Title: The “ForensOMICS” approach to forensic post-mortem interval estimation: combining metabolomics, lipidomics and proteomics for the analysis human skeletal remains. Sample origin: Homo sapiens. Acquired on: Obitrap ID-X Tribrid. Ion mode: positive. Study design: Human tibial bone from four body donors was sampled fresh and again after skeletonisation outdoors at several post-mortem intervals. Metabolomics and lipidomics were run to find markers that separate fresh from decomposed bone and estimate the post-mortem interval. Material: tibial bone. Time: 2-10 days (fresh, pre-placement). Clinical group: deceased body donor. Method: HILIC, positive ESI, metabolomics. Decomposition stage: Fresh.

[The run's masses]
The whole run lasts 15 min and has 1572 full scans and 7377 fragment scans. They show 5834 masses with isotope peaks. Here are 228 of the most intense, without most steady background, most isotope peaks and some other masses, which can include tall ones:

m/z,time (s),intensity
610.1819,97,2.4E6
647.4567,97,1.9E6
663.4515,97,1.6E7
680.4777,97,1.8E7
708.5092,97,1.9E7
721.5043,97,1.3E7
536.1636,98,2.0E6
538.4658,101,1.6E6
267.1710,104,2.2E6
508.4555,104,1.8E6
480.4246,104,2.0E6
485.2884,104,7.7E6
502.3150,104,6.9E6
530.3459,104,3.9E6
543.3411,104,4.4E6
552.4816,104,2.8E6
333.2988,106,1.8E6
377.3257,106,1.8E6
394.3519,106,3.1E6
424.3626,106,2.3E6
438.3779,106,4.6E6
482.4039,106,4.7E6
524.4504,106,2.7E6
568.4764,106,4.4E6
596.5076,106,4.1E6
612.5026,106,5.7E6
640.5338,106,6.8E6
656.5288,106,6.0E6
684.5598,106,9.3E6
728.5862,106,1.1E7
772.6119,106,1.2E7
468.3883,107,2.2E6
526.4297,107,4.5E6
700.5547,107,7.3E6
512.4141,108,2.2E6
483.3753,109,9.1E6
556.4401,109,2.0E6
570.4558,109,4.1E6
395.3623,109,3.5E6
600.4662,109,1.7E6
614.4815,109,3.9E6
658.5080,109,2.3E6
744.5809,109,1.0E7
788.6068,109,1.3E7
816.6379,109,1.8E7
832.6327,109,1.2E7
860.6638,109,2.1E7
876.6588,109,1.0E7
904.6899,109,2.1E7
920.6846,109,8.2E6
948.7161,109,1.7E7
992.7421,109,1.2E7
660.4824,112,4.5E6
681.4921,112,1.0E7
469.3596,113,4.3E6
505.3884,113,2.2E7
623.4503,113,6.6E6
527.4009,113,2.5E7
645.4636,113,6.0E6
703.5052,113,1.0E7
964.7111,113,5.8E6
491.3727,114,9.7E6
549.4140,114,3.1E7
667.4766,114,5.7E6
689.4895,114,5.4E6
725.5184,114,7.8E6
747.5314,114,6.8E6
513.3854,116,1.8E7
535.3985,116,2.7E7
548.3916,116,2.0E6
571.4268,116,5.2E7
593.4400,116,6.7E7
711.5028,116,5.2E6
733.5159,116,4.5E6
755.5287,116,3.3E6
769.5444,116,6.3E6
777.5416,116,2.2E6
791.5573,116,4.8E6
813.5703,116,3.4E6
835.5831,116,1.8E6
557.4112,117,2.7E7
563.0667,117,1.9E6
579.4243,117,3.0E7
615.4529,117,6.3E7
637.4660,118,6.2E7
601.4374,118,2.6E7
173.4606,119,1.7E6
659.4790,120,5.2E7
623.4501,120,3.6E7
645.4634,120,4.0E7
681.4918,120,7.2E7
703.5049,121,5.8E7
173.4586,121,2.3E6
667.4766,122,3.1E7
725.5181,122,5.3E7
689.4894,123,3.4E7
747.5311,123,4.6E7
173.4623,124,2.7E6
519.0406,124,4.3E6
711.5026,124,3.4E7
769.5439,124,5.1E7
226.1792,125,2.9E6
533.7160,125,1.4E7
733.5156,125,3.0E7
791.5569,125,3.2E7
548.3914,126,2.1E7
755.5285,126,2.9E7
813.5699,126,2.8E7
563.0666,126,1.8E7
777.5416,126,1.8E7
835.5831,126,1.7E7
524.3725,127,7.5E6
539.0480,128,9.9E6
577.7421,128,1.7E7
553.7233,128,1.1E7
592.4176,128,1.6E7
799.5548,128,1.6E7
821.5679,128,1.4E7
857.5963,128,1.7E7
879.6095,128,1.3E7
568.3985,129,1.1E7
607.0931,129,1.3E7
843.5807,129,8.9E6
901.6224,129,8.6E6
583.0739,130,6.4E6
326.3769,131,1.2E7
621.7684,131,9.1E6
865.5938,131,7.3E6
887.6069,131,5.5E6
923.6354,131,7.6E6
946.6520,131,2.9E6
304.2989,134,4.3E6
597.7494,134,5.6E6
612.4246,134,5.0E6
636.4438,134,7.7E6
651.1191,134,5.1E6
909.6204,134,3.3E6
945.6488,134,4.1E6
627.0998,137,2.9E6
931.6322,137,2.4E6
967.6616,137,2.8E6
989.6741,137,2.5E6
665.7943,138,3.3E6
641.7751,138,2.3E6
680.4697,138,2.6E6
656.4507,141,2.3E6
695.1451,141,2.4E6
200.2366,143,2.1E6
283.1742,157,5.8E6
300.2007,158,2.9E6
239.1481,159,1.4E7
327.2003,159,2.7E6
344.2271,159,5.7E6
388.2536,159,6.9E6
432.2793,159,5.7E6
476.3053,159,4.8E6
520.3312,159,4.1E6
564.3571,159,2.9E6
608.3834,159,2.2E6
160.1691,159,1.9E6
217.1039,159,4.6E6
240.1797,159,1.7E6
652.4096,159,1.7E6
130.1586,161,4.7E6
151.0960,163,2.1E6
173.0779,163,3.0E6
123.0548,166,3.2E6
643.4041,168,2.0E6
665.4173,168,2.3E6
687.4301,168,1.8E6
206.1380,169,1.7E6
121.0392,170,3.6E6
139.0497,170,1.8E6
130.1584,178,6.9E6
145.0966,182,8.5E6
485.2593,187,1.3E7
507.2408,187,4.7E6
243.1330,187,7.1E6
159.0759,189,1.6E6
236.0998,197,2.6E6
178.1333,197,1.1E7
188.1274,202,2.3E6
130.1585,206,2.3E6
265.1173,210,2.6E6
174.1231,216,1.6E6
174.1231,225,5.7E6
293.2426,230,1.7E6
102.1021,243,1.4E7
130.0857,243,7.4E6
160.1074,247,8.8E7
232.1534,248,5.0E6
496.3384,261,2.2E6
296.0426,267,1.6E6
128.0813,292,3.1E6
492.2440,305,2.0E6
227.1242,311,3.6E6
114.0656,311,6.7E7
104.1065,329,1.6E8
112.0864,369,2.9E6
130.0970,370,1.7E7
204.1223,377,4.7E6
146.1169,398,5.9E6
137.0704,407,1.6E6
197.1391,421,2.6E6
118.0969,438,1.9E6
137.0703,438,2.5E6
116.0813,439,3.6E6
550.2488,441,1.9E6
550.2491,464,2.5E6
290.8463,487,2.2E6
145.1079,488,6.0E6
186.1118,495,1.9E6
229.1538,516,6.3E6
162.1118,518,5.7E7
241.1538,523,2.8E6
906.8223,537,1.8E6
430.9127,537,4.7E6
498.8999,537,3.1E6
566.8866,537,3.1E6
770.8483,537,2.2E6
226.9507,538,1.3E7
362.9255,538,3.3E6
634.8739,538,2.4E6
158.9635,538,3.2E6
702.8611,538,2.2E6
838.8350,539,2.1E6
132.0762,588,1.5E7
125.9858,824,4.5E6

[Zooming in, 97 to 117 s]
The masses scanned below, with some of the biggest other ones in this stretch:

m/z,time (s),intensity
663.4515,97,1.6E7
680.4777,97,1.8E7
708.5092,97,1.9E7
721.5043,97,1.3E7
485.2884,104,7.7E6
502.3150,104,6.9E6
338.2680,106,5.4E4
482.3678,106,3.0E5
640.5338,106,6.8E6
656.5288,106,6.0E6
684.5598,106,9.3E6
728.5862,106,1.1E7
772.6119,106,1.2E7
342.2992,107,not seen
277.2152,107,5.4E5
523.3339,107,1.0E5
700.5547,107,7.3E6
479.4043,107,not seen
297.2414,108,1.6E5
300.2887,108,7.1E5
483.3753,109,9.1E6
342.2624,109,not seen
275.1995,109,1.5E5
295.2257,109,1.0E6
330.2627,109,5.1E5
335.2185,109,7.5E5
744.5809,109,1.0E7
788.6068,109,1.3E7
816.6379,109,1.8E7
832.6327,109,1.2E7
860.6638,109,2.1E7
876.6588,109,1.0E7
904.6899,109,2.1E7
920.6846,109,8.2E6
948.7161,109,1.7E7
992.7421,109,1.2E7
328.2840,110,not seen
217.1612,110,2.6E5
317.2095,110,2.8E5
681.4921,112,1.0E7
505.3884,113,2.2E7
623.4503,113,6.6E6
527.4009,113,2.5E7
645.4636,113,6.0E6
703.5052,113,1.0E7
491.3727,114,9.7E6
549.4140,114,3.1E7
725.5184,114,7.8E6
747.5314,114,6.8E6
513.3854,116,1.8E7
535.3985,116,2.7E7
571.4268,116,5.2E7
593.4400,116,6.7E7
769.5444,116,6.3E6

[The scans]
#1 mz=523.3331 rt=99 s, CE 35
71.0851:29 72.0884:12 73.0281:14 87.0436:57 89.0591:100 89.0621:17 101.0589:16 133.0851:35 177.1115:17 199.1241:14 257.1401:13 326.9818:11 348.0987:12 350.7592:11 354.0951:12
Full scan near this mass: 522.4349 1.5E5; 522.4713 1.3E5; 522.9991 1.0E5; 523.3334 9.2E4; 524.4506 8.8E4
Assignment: Tentative formulas, best first: C26H48N2NaO7+, score 0.13. The spectrum may be mixed.

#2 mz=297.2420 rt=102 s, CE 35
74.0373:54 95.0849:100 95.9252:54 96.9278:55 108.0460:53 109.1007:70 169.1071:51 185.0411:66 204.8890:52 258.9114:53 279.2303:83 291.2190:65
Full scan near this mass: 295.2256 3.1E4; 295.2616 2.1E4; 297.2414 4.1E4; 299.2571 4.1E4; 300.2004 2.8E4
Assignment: Ion formula C18H33O3+; adduct and structure open. This scan alone may not settle the call. Much of the strong signal is not assigned to this ion.

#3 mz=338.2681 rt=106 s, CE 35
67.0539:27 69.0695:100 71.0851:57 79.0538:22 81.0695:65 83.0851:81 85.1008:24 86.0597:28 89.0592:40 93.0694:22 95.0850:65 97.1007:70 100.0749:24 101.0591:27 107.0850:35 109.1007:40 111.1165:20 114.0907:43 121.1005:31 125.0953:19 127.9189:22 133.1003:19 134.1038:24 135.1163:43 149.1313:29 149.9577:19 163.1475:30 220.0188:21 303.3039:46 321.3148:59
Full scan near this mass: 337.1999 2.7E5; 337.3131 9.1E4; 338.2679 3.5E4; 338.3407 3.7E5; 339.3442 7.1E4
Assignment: Ion formula C20H36NO3+; adduct and structure open. Confidence 0.99.
Annotated peaks:
  67.0539 C5H7+
  69.0695 C5H9+
  71.0851 C5H11+
  79.0538 C6H7+
  81.0695 C6H9+
  83.0851 C6H11+
  85.1008 C6H13+
  86.0597 C4H8NO+
  93.0694 C7H9+
  95.0850 C7H11+
  97.1007 C7H13+
  100.0749 C5H10NO+
  101.0591 C5H9O2+
  107.0850 C8H11+
  109.1007 C8H13+
  111.1165 C8H15+
  114.0907 C6H12NO+
  121.1005 C9H13+
  125.0953 C8H13O+
  133.1003 C10H13+
  135.1163 C10H15+
  149.1313 C11H17+
  163.1475 C12H19+

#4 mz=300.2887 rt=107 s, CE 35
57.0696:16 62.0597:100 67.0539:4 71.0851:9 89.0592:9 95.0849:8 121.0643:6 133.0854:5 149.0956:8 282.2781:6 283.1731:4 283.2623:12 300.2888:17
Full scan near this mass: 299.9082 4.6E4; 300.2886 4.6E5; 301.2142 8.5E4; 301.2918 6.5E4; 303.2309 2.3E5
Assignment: Palmitoylethanolamide, C18H37NO2, [M+H]+, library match (level 2). SMILES CCCCCCCCCCCCCCCC(=O)NCCO Branching and double-bond position are not determined by this spectrum.
Annotated peaks:
  57.0696 C4H9+
  62.0597 C2H8NO+
  67.0539 C5H7+
  71.0851 C5H11+
  95.0849 C7H11+
  282.2781 C18H36NO+
  283.2623 C18H35O2+
  300.2888 C18H38NO2+ precursor

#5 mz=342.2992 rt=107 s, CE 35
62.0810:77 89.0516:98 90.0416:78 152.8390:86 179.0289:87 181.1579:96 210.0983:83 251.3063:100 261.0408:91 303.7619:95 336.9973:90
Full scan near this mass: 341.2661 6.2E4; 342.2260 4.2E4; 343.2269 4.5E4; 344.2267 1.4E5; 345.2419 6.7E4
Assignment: Best ion formula, uncertain: C20H40NO3+. Much of the strong signal is not assigned to this ion.

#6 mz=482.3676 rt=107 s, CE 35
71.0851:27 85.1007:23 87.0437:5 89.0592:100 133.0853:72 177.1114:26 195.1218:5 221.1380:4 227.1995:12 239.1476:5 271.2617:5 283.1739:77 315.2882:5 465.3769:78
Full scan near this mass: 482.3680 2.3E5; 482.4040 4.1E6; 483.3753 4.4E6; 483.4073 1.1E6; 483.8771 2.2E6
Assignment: Not annotated. The spectrum may be mixed.

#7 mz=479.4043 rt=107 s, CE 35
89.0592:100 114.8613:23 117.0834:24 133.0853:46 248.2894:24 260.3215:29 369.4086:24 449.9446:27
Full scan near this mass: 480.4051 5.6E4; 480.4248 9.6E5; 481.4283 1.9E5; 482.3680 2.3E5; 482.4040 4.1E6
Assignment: Unassigned.

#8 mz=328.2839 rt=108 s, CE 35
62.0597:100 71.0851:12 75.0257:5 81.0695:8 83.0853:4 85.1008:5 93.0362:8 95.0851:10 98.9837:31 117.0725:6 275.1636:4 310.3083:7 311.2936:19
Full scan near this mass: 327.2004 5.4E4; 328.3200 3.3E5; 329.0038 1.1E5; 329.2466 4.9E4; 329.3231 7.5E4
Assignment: Likely formula C19H37NO3 ([M+H]+, ion C19H38NO3+). Confidence 0.97.
Annotated peaks:
  62.0597 C2H8NO+
  71.0851 C5H11+
  81.0695 C6H9+
  83.0853 C6H11+
  85.1008 C6H13+
  95.0851 C7H11+

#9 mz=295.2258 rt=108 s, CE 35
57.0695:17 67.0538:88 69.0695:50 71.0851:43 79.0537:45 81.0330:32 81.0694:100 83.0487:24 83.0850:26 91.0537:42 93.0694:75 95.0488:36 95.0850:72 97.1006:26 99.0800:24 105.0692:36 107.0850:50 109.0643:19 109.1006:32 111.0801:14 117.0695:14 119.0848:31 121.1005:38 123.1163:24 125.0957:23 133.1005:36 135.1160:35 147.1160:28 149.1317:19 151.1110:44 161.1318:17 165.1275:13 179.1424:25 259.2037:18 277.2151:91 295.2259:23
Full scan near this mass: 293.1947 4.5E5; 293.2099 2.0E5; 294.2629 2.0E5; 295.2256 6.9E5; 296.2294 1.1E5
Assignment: Ion formula C18H31O3+; adduct and structure open. Confidence 1.00. Class: Fatty Acyls.
Annotated peaks:
  57.0695 C4H9+
  67.0538 C5H7+
  69.0695 C5H9+
  71.0851 C5H11+
  79.0537 C6H7+
  81.0330 C5H5O+
  81.0694 C6H9+
  83.0487 C5H7O+
  83.0850 C6H11+
  91.0537 C7H7+
  93.0694 C7H9+
  95.0488 C6H7O+
  95.0850 C7H11+
  97.1006 C7H13+
  99.0800 C6H11O+
  105.0692 C8H9+
  107.0850 C8H11+
  109.0643 C7H9O+
  109.1006 C8H13+
  111.0801 C7H11O+
  117.0695 C9H9+
  119.0848 C9H11+
  121.1005 C9H13+
  123.1163 C9H15+
  125.0957 C8H13O+
  133.1005 C10H13+
  135.1160 C10H15+
  147.1160 C11H15+
  149.1317 C11H17+
  151.1110 C10H15O+
  161.1318 C12H17+
  165.1275 C11H17O+
  179.1424 C12H19O+
  259.2037 C18H27O+
  277.2151 C18H29O2+
  295.2259 C18H31O3+ precursor

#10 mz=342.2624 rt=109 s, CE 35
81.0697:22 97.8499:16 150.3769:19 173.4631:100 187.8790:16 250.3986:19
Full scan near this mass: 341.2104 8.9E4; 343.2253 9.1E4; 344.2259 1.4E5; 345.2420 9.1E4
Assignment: Ion formula C19H36NO4+; adduct and structure open. This scan alone may not settle the call. Much of the strong signal is not assigned to this ion.

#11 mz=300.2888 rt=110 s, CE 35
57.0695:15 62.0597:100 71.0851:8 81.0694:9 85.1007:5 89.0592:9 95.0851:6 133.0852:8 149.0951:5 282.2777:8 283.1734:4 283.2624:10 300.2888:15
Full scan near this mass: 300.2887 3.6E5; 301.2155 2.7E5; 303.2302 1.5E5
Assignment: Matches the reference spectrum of Palmitoylethanolamide. Formula C18H37NO2, ion [M+H]+, structure CCCCCCCCCCCCCCCC(=O)NCCO. Lipid shorthand: NAE 16:0. Chain, branch and double-bond positions are not determined.
Annotated peaks:
  57.0695 C4H9+
  62.0597 C2H8NO+
  71.0851 C5H11+
  81.0694 C6H9+
  85.1007 C6H13+
  95.0851 C7H11+
  282.2777 C18H36NO+
  283.2624 C18H35O2+
  300.2888 C18H38NO2+ precursor

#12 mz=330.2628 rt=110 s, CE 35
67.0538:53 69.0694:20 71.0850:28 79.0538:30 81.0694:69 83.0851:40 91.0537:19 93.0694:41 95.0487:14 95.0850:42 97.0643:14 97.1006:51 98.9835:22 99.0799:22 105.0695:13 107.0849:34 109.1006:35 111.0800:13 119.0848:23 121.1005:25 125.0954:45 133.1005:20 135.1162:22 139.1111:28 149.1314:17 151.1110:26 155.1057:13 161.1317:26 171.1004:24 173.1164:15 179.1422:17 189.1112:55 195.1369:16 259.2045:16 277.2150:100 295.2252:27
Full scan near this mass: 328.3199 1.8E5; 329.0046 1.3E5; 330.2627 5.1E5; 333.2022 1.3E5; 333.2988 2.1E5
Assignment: Ion formula C18H36NO4+; adduct and structure open. Confidence 1.00.
Annotated peaks:
  67.0538 C5H7+
  69.0694 C5H9+
  71.0850 C5H11+
  79.0538 C6H7+
  81.0694 C6H9+
  83.0851 C6H11+
  91.0537 C7H7+
  93.0694 C7H9+
  95.0487 C6H7O+
  95.0850 C7H11+
  97.0643 C6H9O+
  97.1006 C7H13+
  99.0799 C6H11O+
  105.0695 C8H9+
  107.0849 C8H11+
  109.1006 C8H13+
  111.0800 C7H11O+
  119.0848 C9H11+
  121.1005 C9H13+
  125.0954 C8H13O+
  133.1005 C10H13+
  135.1162 C10H15+
  139.1111 C9H15O+
  149.1314 C11H17+
  151.1110 C10H15O+
  155.1057 C9H15O2+
  161.1317 C12H17+
  171.1004 C9H15O3+
  173.1164 C9H17O3+
  179.1422 C12H19O+
  189.1112 C9H17O4+
  259.2045 C18H27O+
  277.2150 C18H29O2+
  295.2252 C18H31O3+

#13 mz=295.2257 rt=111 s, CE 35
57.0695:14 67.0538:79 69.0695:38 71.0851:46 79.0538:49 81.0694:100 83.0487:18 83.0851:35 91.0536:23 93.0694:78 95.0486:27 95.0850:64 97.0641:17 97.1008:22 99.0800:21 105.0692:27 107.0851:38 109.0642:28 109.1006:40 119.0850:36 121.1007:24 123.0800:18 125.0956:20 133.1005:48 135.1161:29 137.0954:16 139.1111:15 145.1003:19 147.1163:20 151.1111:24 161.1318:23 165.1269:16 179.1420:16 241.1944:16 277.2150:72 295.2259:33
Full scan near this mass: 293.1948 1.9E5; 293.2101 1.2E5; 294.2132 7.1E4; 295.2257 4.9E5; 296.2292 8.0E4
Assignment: Elutes with scan 12, and together they fit one molecule, C18H32O4, as [M+NH4]+ there and [M+H-H2O]+ here. The ion is then C18H31O3+.
Annotated peaks:
  57.0695 C4H9+
  67.0538 C5H7+
  69.0695 C5H9+
  71.0851 C5H11+
  79.0538 C6H7+
  81.0694 C6H9+
  83.0487 C5H7O+
  83.0851 C6H11+
  91.0536 C7H7+
  93.0694 C7H9+
  95.0486 C6H7O+
  95.0850 C7H11+
  97.0641 C6H9O+
  97.1008 C7H13+
  99.0800 C6H11O+
  105.0692 C8H9+
  107.0851 C8H11+
  109.0642 C7H9O+
  109.1006 C8H13+
  119.0850 C9H11+
  121.1007 C9H13+
  123.0800 C8H11O+
  125.0956 C8H13O+
  133.1005 C10H13+
  135.1161 C10H15+
  137.0954 C9H13O+
  139.1111 C9H15O+
  145.1003 C11H13+
  147.1163 C11H15+
  151.1111 C10H15O+
  161.1318 C12H17+
  165.1269 C11H17O+
  179.1420 C12H19O+
  241.1944 C18H25+
  277.2150 C18H29O2+
  295.2259 C18H31O3+ precursor

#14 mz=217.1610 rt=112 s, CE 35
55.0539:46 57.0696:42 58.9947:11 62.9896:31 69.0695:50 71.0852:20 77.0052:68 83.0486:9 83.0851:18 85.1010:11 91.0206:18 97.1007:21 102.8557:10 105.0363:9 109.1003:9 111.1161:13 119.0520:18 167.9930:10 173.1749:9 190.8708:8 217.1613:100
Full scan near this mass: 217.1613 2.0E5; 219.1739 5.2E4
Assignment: Likely formula C12H24OS ([M+H]+, ion C12H25OS+). Confidence 0.91.
Annotated peaks:
  55.0539 C4H7+
  57.0696 C4H9+
  58.9947 C2H3S+
  62.9896 CH3OS+
  69.0695 C5H9+
  71.0852 C5H11+
  77.0052 C2H5OS+
  83.0486 C5H7O+
  83.0851 C6H11+
  85.1010 C6H13+
  91.0206 C3H7OS+
  97.1007 C7H13+
  105.0363 C4H9OS+
  109.1003 C8H13+
  111.1161 C8H15+
  119.0520 C5H11OS+
  217.1613 C12H25OS+ precursor
Chance of each structure for C12H24OS [M+H]+:
  CCCCCCCCCCCC=S=O (in silico) 0.10
  not listed 0.90

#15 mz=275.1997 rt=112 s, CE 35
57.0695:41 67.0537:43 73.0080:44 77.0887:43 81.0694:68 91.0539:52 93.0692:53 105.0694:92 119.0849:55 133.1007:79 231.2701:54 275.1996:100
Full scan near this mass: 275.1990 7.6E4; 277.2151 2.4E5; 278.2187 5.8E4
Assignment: Ion formula C18H27O2+; adduct and structure open. Confidence 0.99.
Annotated peaks:
  57.0695 C4H9+
  67.0537 C5H7+
  81.0694 C6H9+
  91.0539 C7H7+
  93.0692 C7H9+
  105.0694 C8H9+
  119.0849 C9H11+
  133.1007 C10H13+
  275.1996 C18H27O2+ precursor

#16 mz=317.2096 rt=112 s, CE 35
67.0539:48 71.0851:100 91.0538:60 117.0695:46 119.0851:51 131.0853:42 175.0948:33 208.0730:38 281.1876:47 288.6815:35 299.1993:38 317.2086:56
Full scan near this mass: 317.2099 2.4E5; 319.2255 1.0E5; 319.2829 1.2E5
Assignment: Ion formula C20H29O3+; adduct and structure open. Confidence 1.00.
Annotated peaks:
  67.0539 C5H7+
  71.0851 C5H11+
  91.0538 C7H7+
  117.0695 C9H9+
  119.0851 C9H11+
  131.0853 C10H11+
  281.1876 C20H25O+
  299.1993 C20H27O2+
  317.2086 C20H29O3+ precursor

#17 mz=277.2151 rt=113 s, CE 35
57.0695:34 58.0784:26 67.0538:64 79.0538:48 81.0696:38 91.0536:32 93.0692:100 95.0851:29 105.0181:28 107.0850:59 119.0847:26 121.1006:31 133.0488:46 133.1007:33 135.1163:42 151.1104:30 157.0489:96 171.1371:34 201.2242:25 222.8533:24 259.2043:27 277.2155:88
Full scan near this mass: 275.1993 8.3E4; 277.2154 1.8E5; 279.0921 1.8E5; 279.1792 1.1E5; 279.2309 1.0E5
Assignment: Ion formula C18H29O2+; adduct and structure open. Confidence 1.00.
Annotated peaks:
  57.0695 C4H9+
  67.0538 C5H7+
  79.0538 C6H7+
  81.0696 C6H9+
  91.0536 C7H7+
  93.0692 C7H9+
  95.0851 C7H11+
  107.0850 C8H11+
  119.0847 C9H11+
  121.1006 C9H13+
  133.1007 C10H13+
  135.1163 C10H15+
  151.1104 C10H15O+
  171.1371 C10H19O2+
  259.2043 C18H27O+
  277.2155 C18H29O2+ precursor

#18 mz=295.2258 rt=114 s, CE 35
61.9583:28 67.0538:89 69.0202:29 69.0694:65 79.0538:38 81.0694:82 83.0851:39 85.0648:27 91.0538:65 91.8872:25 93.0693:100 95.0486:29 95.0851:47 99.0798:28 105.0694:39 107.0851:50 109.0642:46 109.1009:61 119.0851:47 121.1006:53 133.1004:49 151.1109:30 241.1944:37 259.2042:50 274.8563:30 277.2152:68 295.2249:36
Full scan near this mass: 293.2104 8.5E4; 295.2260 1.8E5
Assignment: Comes out with scan 12, and the two masses fit one molecule, C18H32O4, as [M+NH4]+ there and [M+H-H2O]+ here. So this ion is probably C18H31O3+.
Annotated peaks:
  67.0538 C5H7+
  69.0694 C5H9+
  79.0538 C6H7+
  81.0694 C6H9+
  83.0851 C6H11+
  85.0648 C5H9O+
  91.0538 C7H7+
  93.0693 C7H9+
  95.0486 C6H7O+
  95.0851 C7H11+
  99.0798 C6H11O+
  105.0694 C8H9+
  107.0851 C8H11+
  109.0642 C7H9O+
  109.1009 C8H13+
  119.0851 C9H11+
  121.1006 C9H13+
  133.1004 C10H13+
  151.1109 C10H15O+
  241.1944 C18H25+
  259.2042 C18H27O+
  277.2152 C18H29O2+
  295.2249 C18H31O3+ precursor

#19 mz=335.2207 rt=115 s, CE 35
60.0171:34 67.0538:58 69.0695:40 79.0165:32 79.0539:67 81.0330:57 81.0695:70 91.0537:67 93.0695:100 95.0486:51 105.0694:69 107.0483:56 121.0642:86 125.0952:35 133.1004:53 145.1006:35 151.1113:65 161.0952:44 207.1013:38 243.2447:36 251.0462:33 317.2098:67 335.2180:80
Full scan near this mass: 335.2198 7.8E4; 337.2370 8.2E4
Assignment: Elutes with scan 12, and together they fit one molecule, C18H32O4, as [M+NH4]+ there and [M+Na]+ here. Going by this scan only: Ion formula C20H31O4+; adduct and structure open. Confidence 0.99.
Annotated peaks:
  67.0538 C5H7+
  69.0695 C5H9+
  79.0165 C5H3O+
  79.0539 C6H7+
  81.0330 C5H5O+
  81.0695 C6H9+
  91.0537 C7H7+
  93.0695 C7H9+
  95.0486 C6H7O+
  105.0694 C8H9+
  107.0483 C7H7O+
  121.0642 C8H9O+
  125.0952 C8H13O+
  133.1004 C10H13+
  145.1006 C11H13+
  151.1113 C10H15O+
  161.0952 C11H13O+
  207.1013 C12H15O3+
  317.2098 C20H29O3+
  335.2180 C20H31O4+ precursor

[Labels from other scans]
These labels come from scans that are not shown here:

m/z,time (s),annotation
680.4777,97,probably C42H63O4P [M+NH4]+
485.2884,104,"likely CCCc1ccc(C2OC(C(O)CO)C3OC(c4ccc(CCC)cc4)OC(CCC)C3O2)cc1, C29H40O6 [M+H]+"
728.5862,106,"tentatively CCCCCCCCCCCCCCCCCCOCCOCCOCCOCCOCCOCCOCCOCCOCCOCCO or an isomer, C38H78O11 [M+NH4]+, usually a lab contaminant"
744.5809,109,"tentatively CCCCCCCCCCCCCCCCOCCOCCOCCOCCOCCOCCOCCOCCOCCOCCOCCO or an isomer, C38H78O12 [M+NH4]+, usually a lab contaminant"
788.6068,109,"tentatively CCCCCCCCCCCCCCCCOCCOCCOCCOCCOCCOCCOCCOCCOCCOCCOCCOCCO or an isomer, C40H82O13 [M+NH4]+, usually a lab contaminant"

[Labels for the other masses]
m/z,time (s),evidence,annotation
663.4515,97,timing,probably [M+H]+ of the molecule that gives 680.4777 (C42H63O4P)
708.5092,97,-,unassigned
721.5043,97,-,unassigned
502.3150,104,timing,probably [M+NH4]+ of the molecule that gives 485.2884 (C29H40O6)
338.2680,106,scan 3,C20H36NO3+
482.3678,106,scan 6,unassigned
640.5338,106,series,"likely a PEG-type polymer or detergent, one of a series with steps of C2H4O"
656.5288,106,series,"likely a PEG-type polymer or detergent, one of a series with steps of C2H4O"
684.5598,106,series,"likely a PEG-type polymer or detergent, one of a series with steps of C2H4O"
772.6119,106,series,"likely a PEG-type polymer or detergent, one of a series with steps of C2H4O"
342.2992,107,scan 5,"tentatively C20H40NO3+ (the spectrum may be mixed) (not in the survey scan, so doubtful)"
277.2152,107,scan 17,C18H29O2+
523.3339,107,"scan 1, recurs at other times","unassigned (perhaps background, or a peak's tail)"
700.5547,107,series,"likely a PEG-type polymer or detergent, one of a series with steps of C2H4O"
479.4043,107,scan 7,unassigned
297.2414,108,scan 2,probably C18H33O3+ (the spectrum may be mixed)
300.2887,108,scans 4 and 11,"putatively Palmitoylethanolamide or an isomer, C18H37NO2 [M+H]+"
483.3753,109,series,"likely a PEG-type polymer or detergent, one of a series with steps of C2H4O"
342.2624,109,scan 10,"probably C19H36NO4+ (the spectrum may be mixed) (not in the survey scan, so doubtful)"
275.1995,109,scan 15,C18H27O2+
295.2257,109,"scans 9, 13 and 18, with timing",probably [M+H-H2O]+ of the molecule that gives 330.2627 (C18H32O4)
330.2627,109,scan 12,"C18H36NO4+, which with 335.2185 and 295.2257 fits [M+NH4]+ of C18H32O4"
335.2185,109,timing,probably [M+Na]+ of the molecule that gives 330.2627 (C18H32O4)
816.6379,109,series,"likely a PEG-type polymer or detergent, one of a series with steps of C2H4O"
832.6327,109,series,"likely a PEG-type polymer or detergent, one of a series with steps of C2H4O"
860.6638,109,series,"likely a PEG-type polymer or detergent, one of a series with steps of C2H4O"
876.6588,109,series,"likely a PEG-type polymer or detergent, one of a series with steps of C2H4O"
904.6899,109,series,"likely a PEG-type polymer or detergent, one of a series with steps of C2H4O"
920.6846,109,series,"likely a PEG-type polymer or detergent, one of a series with steps of C2H4O"
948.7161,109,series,"likely a PEG-type polymer or detergent, one of a series with steps of C2H4O"
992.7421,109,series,"likely a PEG-type polymer or detergent, one of a series with steps of C2H4O"
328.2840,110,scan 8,"probably C19H37NO3 [M+H]+ (not in the survey scan, so doubtful)"
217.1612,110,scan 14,probably C12H24OS [M+H]+
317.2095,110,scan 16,C20H29O3+
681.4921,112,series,"likely a PEG-type polymer or detergent, one of a series with steps of C2H4O"
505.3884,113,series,"likely a PEG-type polymer or detergent, one of a series with steps of C2H4O"
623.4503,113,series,"likely a PEG-type polymer or detergent, one of a series with steps of C2H4O"
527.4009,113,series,"likely a PEG-type polymer or detergent, one of a series with steps of C2H4O"
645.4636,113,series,"likely a PEG-type polymer or detergent, one of a series with steps of C2H4O"
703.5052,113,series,"likely a PEG-type polymer or detergent, one of a series with steps of C2H4O"
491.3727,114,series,"likely a PEG-type polymer or detergent, one of a series with steps of C2H4O"
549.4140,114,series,"likely a PEG-type polymer or detergent, one of a series with steps of C2H4O"
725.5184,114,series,"likely a PEG-type polymer or detergent, one of a series with steps of C2H4O"
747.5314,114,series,"likely a PEG-type polymer or detergent, one of a series with steps of C2H4O"
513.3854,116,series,"likely a PEG-type polymer or detergent, one of a series with steps of C2H4O"
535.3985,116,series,"likely a PEG-type polymer or detergent, one of a series with steps of C2H4O"
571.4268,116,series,"likely a PEG-type polymer or detergent, one of a series with steps of C2H4O"
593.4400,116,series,"likely a PEG-type polymer or detergent, one of a series with steps of C2H4O"
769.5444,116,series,"likely a PEG-type polymer or detergent, one of a series with steps of C2H4O"

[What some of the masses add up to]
- At 97 s, 2 masses probably come from one molecule, C42H63O4P: 680.4777 [M+NH4]+ and 663.4515 [M+H]+.
- At 104 s, 2 masses probably come from one molecule, likely CCCc1ccc(C2OC(C(O)CO)C3OC(c4ccc(CCC)cc4)OC(CCC)C3O2)cc1 (C29H40O6): 485.2884 [M+H]+ and 502.3150 [M+NH4]+.
- At 109 s, 3 masses probably come from one molecule, C18H32O4: 330.2627 [M+NH4]+, 335.2185 [M+Na]+ and 295.2257 [M+H-H2O]+.